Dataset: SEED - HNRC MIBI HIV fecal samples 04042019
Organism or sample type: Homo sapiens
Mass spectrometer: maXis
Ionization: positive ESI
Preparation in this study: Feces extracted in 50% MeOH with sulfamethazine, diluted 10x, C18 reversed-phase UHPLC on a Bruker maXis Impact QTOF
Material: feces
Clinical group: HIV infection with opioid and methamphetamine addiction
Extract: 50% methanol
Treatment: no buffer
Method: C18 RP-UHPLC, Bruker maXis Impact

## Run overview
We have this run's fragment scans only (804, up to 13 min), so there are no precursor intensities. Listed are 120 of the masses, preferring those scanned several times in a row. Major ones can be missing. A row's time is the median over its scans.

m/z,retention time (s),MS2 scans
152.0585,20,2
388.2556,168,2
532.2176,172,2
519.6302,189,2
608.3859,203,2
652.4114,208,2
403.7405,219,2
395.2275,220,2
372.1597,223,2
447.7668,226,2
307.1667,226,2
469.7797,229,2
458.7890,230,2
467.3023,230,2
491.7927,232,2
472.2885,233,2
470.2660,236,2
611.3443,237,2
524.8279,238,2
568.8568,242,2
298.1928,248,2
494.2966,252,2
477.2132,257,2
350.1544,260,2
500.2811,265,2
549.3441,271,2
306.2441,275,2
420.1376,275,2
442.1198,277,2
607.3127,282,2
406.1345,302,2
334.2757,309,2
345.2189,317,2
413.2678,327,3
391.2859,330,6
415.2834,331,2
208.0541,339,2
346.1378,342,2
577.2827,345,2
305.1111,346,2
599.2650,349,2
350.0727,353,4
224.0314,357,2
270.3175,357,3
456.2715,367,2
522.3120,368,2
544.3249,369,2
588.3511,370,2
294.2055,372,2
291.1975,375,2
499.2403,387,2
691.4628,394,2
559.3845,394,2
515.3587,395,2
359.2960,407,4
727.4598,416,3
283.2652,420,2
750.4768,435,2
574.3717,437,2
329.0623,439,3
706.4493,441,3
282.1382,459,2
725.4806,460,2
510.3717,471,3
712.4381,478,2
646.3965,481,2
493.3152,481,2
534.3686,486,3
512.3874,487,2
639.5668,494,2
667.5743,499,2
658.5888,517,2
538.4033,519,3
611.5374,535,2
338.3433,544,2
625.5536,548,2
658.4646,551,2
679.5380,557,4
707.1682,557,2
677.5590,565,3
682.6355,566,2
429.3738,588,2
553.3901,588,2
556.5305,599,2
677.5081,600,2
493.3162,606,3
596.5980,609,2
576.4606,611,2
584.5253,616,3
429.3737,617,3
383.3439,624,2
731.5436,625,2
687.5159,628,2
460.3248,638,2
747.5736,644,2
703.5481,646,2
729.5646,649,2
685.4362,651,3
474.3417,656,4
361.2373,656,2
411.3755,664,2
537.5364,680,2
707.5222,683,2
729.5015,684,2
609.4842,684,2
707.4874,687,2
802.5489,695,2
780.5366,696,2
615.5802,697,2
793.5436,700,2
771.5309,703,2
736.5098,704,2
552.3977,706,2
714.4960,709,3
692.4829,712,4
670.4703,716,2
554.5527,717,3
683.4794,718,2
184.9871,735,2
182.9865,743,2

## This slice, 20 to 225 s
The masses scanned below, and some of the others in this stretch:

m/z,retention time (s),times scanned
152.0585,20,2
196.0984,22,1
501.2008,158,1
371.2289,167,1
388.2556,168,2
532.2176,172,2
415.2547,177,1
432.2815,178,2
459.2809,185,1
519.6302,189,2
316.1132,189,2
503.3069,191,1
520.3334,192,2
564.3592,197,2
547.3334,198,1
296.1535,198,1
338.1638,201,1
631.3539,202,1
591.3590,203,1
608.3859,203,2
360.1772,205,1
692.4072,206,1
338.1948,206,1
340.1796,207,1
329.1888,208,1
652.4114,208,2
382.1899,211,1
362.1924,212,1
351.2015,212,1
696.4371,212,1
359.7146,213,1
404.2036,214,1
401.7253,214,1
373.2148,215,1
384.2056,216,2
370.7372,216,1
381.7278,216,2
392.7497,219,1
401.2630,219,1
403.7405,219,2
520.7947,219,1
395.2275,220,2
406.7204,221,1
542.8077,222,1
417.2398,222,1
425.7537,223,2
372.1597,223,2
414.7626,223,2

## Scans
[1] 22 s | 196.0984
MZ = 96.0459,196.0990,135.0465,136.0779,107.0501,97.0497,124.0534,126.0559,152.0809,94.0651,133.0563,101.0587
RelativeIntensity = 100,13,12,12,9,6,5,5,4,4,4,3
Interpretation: Ion formula C10H14NO3+; adduct and structure open. Estimated probability 0.99.
Assigned peaks: 94.0651 = C6H8N+; 96.0459 = C5H6NO+; 107.0501 = C7H7O+; 126.0559 = C6H8NO2+; 135.0465 = C8H7O2+; 136.0779 = C8H10NO+; 196.0990 = C10H14NO3+ (precursor)

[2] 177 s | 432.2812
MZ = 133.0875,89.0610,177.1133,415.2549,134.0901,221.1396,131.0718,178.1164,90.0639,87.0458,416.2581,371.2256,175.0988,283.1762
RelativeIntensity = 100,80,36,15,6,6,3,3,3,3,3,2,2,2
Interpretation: [M+NH4]+ of C18H38O10, probably Nonaethylene glycol, OCCOCCOCCOCCOCCOCCOCCOCCOCCO. Estimated probability 0.88. Likely class: Organooxygen compounds.
Assigned peaks: 89.0610 = C4H9O2+; 133.0875 = C6H13O3+; 177.1133 = C8H17O4+; 221.1396 = C10H21O5+; 415.2549 = C18H39O10+
Possible structures for C18H38O10 [M+NH4]+ (probability): Nonaethylene glycol, OCCOCCOCCOCCOCCOCCOCCOCCOCCO (0.88); none of these (0.12)

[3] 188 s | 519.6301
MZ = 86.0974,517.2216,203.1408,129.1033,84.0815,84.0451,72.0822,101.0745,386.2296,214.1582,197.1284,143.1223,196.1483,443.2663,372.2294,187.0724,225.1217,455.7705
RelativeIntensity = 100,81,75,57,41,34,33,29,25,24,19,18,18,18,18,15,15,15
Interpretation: By mass alone: 86.0974 C5H12N+, 84.0815 C5H10N+, 84.0451 C4H6NO+, 72.0822 C4H10N+. No confident formula. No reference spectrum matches.

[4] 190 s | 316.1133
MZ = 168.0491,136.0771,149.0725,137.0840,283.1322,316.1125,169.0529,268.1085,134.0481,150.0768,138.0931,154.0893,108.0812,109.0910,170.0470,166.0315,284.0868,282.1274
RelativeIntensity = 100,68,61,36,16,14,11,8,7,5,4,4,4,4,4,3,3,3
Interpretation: Neutral formula C16H17N3O2S ([M+H]+); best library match Omeprazole 4-desmethylthioether, SMILES COc1ccc2[nH]c(SCc3[nH]cc(C)c(=O)c3C)nc2c1.
Assigned peaks: 108.0812 = C7H10N+; 136.0771 = C8H10NO+; 149.0725 = C8H9N2O+; 168.0491 = C8H10NOS+; 268.1085 = C15H14N3O2+; 282.1274 = C16H16N3O2+; 284.0868 = C15H14N3OS+; 316.1125 = C16H18N3O2S+ (precursor)

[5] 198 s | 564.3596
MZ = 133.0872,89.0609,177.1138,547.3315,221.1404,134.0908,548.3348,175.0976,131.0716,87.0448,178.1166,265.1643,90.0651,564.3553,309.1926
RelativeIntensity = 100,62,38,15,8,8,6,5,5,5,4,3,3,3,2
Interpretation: C24H50O13, seen as [M+NH4]+. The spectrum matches dodecaethylene glycol, OCCOCCOCCOCCOCCOCCOCCOCCOCCOCCOCCOCCO (MSI level 2).
Assigned peaks: 87.0448 = C4H7O2+; 89.0609 = C4H9O2+; 131.0716 = C6H11O3+; 133.0872 = C6H13O3+; 175.0976 = C8H15O4+; 177.1138 = C8H17O4+; 221.1404 = C10H21O5+; 309.1926 = C14H29O7+

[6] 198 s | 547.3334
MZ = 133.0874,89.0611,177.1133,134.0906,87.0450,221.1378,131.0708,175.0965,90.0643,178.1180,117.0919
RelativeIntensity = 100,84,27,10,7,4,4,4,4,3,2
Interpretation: Elutes with scan 5, and together they fit one molecule, C24H50O13, as [M+NH4]+ there and [M+H]+ here. [M+H]+ of C24H50O13; best candidate, uncertain: dodecaethylene glycol, OCCOCCOCCOCCOCCOCCOCCOCCOCCOCCOCCOCCO. Estimated probability 0.69.
Assigned peaks: 87.0450 = C4H7O2+; 89.0611 = C4H9O2+; 133.0874 = C6H13O3+; 177.1133 = C8H17O4+
Possible structures for C24H50O13 [M+H]+ (probability): dodecaethylene glycol, OCCOCCOCCOCCOCCOCCOCCOCCOCCOCCOCCOCCO (0.69); none of these (0.31)

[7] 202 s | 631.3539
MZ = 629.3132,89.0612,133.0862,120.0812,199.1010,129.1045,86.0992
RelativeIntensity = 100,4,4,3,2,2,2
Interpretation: Best ion formula, uncertain: C28H55O15+. This scan alone may not settle the call. Much of the strong signal is not assigned to this ion.

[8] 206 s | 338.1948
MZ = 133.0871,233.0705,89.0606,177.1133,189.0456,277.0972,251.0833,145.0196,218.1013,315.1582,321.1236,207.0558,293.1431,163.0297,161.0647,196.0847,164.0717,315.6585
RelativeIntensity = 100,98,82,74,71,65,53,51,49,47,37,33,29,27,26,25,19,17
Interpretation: By mass alone: 89.0606 C4H9O2+. No confident formula. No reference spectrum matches.

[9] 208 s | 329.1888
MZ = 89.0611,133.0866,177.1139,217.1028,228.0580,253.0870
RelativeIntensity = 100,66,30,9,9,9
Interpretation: By mass alone: 89.0611 C4H9O2+. Formula candidates: C17H30O4P+ 0.15. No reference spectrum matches.

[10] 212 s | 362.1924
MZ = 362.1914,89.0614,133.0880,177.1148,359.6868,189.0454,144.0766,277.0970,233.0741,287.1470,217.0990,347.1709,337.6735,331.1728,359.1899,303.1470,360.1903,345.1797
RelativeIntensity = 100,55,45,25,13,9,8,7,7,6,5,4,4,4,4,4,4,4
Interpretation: By mass alone: 89.0614 C4H9O2+. No confident formula. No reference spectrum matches.

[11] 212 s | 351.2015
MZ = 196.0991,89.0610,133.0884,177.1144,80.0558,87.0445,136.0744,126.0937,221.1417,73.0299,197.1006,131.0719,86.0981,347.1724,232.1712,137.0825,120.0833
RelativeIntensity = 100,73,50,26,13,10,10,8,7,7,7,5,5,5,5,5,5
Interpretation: By mass alone: 126.0937 C7H12NO+, 89.0610 C4H9O2+, 87.0445 C4H7O2+, 86.0981 C5H12N+, 73.0299 C3H5O2+. No confident formula. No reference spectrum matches.

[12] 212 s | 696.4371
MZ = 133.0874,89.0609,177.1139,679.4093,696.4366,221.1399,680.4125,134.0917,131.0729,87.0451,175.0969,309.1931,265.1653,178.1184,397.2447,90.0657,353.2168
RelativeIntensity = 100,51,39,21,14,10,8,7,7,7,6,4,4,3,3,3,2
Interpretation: Ion formula C30H66NO16+; adduct and structure open. Estimated probability 0.99. Likely class: Organooxygen compounds.
Assigned peaks: 87.0451 = C4H7O2+; 89.0609 = C4H9O2+; 131.0729 = C6H11O3+; 133.0874 = C6H13O3+; 175.0969 = C8H15O4+; 177.1139 = C8H17O4+; 221.1399 = C10H21O5+; 309.1931 = C14H29O7+; 696.4366 = C30H66NO16+ (precursor)

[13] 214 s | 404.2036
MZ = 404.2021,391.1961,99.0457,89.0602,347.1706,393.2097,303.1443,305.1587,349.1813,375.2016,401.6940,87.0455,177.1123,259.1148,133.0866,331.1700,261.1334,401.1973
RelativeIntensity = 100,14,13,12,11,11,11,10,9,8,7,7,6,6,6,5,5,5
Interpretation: By mass alone: 89.0602 C4H9O2+, 87.0455 C4H7O2+. No confident formula. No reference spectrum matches.

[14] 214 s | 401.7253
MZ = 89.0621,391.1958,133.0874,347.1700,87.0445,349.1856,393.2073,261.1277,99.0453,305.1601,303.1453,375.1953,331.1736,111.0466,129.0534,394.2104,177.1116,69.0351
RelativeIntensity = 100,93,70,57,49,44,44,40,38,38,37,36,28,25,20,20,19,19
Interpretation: By mass alone: 87.0445 C4H7O2+, 69.0351 C4H5O+. No confident formula. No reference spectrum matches.

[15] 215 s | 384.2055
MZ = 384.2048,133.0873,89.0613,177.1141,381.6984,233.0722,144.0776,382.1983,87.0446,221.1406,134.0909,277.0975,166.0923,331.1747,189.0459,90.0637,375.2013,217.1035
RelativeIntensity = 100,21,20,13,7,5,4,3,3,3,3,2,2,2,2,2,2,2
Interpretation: By mass alone: 89.0613 C4H9O2+, 87.0446 C4H7O2+. No confident formula. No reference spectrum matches.

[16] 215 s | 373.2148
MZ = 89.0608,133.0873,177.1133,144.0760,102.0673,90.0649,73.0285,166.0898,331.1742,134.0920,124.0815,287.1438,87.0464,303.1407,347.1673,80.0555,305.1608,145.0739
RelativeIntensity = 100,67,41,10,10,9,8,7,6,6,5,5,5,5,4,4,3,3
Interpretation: Probably not a sample metabolite as such: magnesium adduct ion, MgC17H35NO4S+. Estimated probability 0.54.

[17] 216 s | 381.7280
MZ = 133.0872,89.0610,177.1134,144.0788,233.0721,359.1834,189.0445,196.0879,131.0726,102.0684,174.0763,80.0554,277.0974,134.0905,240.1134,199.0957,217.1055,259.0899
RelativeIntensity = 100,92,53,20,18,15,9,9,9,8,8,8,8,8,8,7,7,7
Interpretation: By mass alone: 89.0610 C4H9O2+. No confident formula. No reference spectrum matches.

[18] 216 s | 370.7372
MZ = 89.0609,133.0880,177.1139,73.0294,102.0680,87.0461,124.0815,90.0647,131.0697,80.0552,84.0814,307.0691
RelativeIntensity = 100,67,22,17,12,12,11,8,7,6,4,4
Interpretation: By mass alone: 89.0609 C4H9O2+, 87.0461 C4H7O2+, 73.0294 C3H5O2+. No confident formula. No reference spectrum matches.

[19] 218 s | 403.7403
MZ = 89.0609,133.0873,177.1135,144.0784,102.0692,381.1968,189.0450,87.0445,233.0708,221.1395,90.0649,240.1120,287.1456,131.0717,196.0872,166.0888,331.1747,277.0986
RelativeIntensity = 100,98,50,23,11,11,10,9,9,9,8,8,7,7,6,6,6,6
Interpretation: By mass alone: 89.0609 C4H9O2+, 87.0445 C4H7O2+. No confident formula. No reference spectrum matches.

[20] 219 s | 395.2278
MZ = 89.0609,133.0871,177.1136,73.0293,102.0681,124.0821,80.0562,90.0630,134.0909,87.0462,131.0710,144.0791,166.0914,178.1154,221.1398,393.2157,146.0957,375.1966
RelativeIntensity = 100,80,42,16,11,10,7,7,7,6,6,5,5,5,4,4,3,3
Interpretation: Probably not a sample metabolite as such: magnesium adduct ion, MgC18H33N3O5+. Estimated probability 0.52.

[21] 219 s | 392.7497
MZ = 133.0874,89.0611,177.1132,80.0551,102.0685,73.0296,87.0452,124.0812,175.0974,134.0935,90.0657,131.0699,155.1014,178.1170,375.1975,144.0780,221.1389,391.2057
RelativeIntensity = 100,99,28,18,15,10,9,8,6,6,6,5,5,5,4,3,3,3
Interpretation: By mass alone: 89.0611 C4H9O2+, 87.0452 C4H7O2+, 73.0296 C3H5O2+. No confident formula. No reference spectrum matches.

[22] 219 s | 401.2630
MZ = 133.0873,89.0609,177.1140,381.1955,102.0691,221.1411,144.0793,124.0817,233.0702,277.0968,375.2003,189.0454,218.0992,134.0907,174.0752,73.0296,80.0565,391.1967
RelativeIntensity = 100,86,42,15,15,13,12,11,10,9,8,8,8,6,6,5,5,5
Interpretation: By mass alone: 89.0609 C4H9O2+, 73.0296 C3H5O2+. No confident formula. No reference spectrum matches.

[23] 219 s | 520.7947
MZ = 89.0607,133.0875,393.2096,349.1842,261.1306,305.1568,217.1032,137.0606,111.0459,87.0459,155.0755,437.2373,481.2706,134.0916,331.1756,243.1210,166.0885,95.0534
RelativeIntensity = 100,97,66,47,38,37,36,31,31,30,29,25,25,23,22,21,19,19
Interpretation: By mass alone: 89.0607 C4H9O2+, 87.0459 C4H7O2+. No confident formula. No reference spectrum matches.

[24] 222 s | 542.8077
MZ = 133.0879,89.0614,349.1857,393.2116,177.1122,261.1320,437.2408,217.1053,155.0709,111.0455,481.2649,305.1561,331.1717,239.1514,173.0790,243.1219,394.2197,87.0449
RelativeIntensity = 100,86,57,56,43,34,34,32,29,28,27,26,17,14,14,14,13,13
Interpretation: By mass alone: 89.0614 C4H9O2+, 87.0449 C4H7O2+. No confident formula. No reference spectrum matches.

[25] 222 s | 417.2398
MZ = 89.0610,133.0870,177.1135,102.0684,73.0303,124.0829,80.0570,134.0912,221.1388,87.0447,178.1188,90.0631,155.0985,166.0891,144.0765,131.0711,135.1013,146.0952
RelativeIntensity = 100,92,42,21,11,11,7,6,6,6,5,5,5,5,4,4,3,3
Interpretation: Probably not a sample metabolite as such: magnesium adduct ion, MgC13H37N4O9+. Estimated probability 0.59.

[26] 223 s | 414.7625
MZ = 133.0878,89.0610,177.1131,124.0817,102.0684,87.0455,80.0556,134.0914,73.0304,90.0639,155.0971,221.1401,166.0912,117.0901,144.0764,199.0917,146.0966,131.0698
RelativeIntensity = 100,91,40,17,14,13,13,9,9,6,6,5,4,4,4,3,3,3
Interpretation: By mass alone: 89.0610 C4H9O2+, 87.0455 C4H7O2+, 73.0304 C3H5O2+. No confident formula. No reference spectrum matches.

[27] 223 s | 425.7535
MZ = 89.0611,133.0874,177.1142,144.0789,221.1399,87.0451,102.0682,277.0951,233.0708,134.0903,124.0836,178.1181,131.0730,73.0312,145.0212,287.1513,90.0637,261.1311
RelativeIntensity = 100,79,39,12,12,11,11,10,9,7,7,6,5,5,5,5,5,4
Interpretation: By mass alone: 89.0611 C4H9O2+, 87.0451 C4H7O2+. No confident formula. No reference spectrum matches.

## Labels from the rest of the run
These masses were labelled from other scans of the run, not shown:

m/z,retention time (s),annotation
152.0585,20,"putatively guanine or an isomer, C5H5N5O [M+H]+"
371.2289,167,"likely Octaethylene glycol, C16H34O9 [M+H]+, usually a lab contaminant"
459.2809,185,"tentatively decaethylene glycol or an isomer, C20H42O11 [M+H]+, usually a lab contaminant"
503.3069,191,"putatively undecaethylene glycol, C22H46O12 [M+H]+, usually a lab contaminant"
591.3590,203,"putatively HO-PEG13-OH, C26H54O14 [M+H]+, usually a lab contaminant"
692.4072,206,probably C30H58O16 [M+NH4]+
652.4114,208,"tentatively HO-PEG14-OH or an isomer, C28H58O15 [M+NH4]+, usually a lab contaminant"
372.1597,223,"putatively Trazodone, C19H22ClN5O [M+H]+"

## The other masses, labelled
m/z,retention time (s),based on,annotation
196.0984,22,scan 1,C10H14NO3+
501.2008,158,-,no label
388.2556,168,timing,"probably [M+NH4]+ of the molecule that gives 371.2289 (likely Octaethylene glycol), usually a lab contaminant"
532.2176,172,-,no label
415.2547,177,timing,"probably [M+H]+ of the molecule that gives 432.2815 (likely Nonaethylene glycol), usually a lab contaminant"
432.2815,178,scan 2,"likely Nonaethylene glycol, C18H38O10 [M+NH4]+, usually a lab contaminant"
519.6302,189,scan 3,no label
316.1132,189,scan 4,"putatively Omeprazole 4-desmethylthioether, C16H17N3O2S [M+H]+"
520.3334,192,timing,"probably [M+NH4]+ of the molecule that gives 503.3069 (putatively undecaethylene glycol), usually a lab contaminant"
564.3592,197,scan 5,"putatively dodecaethylene glycol, C24H50O13 [M+NH4]+, usually a lab contaminant"
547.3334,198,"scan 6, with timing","probably [M+H]+ of the molecule that gives 564.3592 (putatively dodecaethylene glycol), usually a lab contaminant"
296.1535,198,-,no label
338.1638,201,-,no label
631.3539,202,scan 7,tentatively C28H55O15+ (the spectrum may be mixed)
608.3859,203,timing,"probably [M+NH4]+ of the molecule that gives 591.3590 (putatively HO-PEG13-OH), usually a lab contaminant"
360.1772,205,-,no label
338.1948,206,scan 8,no label
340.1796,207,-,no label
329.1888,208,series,"likely a PEG-type polymer or detergent, in a series 44.026 Da apart in neutral mass"
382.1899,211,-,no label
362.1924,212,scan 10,no label
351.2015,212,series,"likely a PEG-type polymer or detergent, in a series 44.026 Da apart in neutral mass"
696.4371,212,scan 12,"C30H66NO16+, in a PEG-type series, so probably a contaminant"
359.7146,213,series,"likely a PEG-type polymer or detergent, in a series 44.026 Da apart in neutral mass"
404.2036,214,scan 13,no label
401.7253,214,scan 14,no label
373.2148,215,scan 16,"probably a magnesium adduct ion, in a PEG-type series, so probably a contaminant"
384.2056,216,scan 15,no label
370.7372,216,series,"likely a PEG-type polymer or detergent, in a series 44.026 Da apart in neutral mass"
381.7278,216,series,"likely a PEG-type polymer or detergent, in a series 44.026 Da apart in neutral mass"
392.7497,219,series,"likely a PEG-type polymer or detergent, in a series 44.026 Da apart in neutral mass"
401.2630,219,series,"likely a PEG-type polymer or detergent, in a series 44.026 Da apart in neutral mass"
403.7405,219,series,"likely a PEG-type polymer or detergent, in a series 44.026 Da apart in neutral mass"
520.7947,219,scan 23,no label
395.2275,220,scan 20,"probably a magnesium adduct ion, in a PEG-type series, so probably a contaminant"
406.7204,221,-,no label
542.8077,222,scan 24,no label
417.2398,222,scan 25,"probably a magnesium adduct ion, in a PEG-type series, so probably a contaminant"
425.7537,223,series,"likely a PEG-type polymer or detergent, in a series 44.026 Da apart in neutral mass"
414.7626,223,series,"likely a PEG-type polymer or detergent, in a series 44.026 Da apart in neutral mass"

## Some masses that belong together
- At 167 s, 2 masses probably come from one molecule, likely Octaethylene glycol (C16H34O9), usually a lab contaminant: 371.2289 [M+H]+ and 388.2556 [M+NH4]+.
- At 178 s, 2 masses probably come from one molecule, likely Nonaethylene glycol (C18H38O10), usually a lab contaminant: 432.2815 [M+NH4]+ and 415.2547 [M+H]+.
- At 191 s, 2 masses probably come from one molecule, putatively undecaethylene glycol (C22H46O12), usually a lab contaminant: 503.3069 [M+H]+ and 520.3334 [M+NH4]+.
- At 197 s, 2 masses probably come from one molecule, putatively dodecaethylene glycol (C24H50O13), usually a lab contaminant: 564.3592 [M+NH4]+ and 547.3334 [M+H]+.
- At 203 s, 2 masses probably come from one molecule, putatively HO-PEG13-OH (C26H54O14), usually a lab contaminant: 591.3590 [M+H]+ and 608.3859 [M+NH4]+.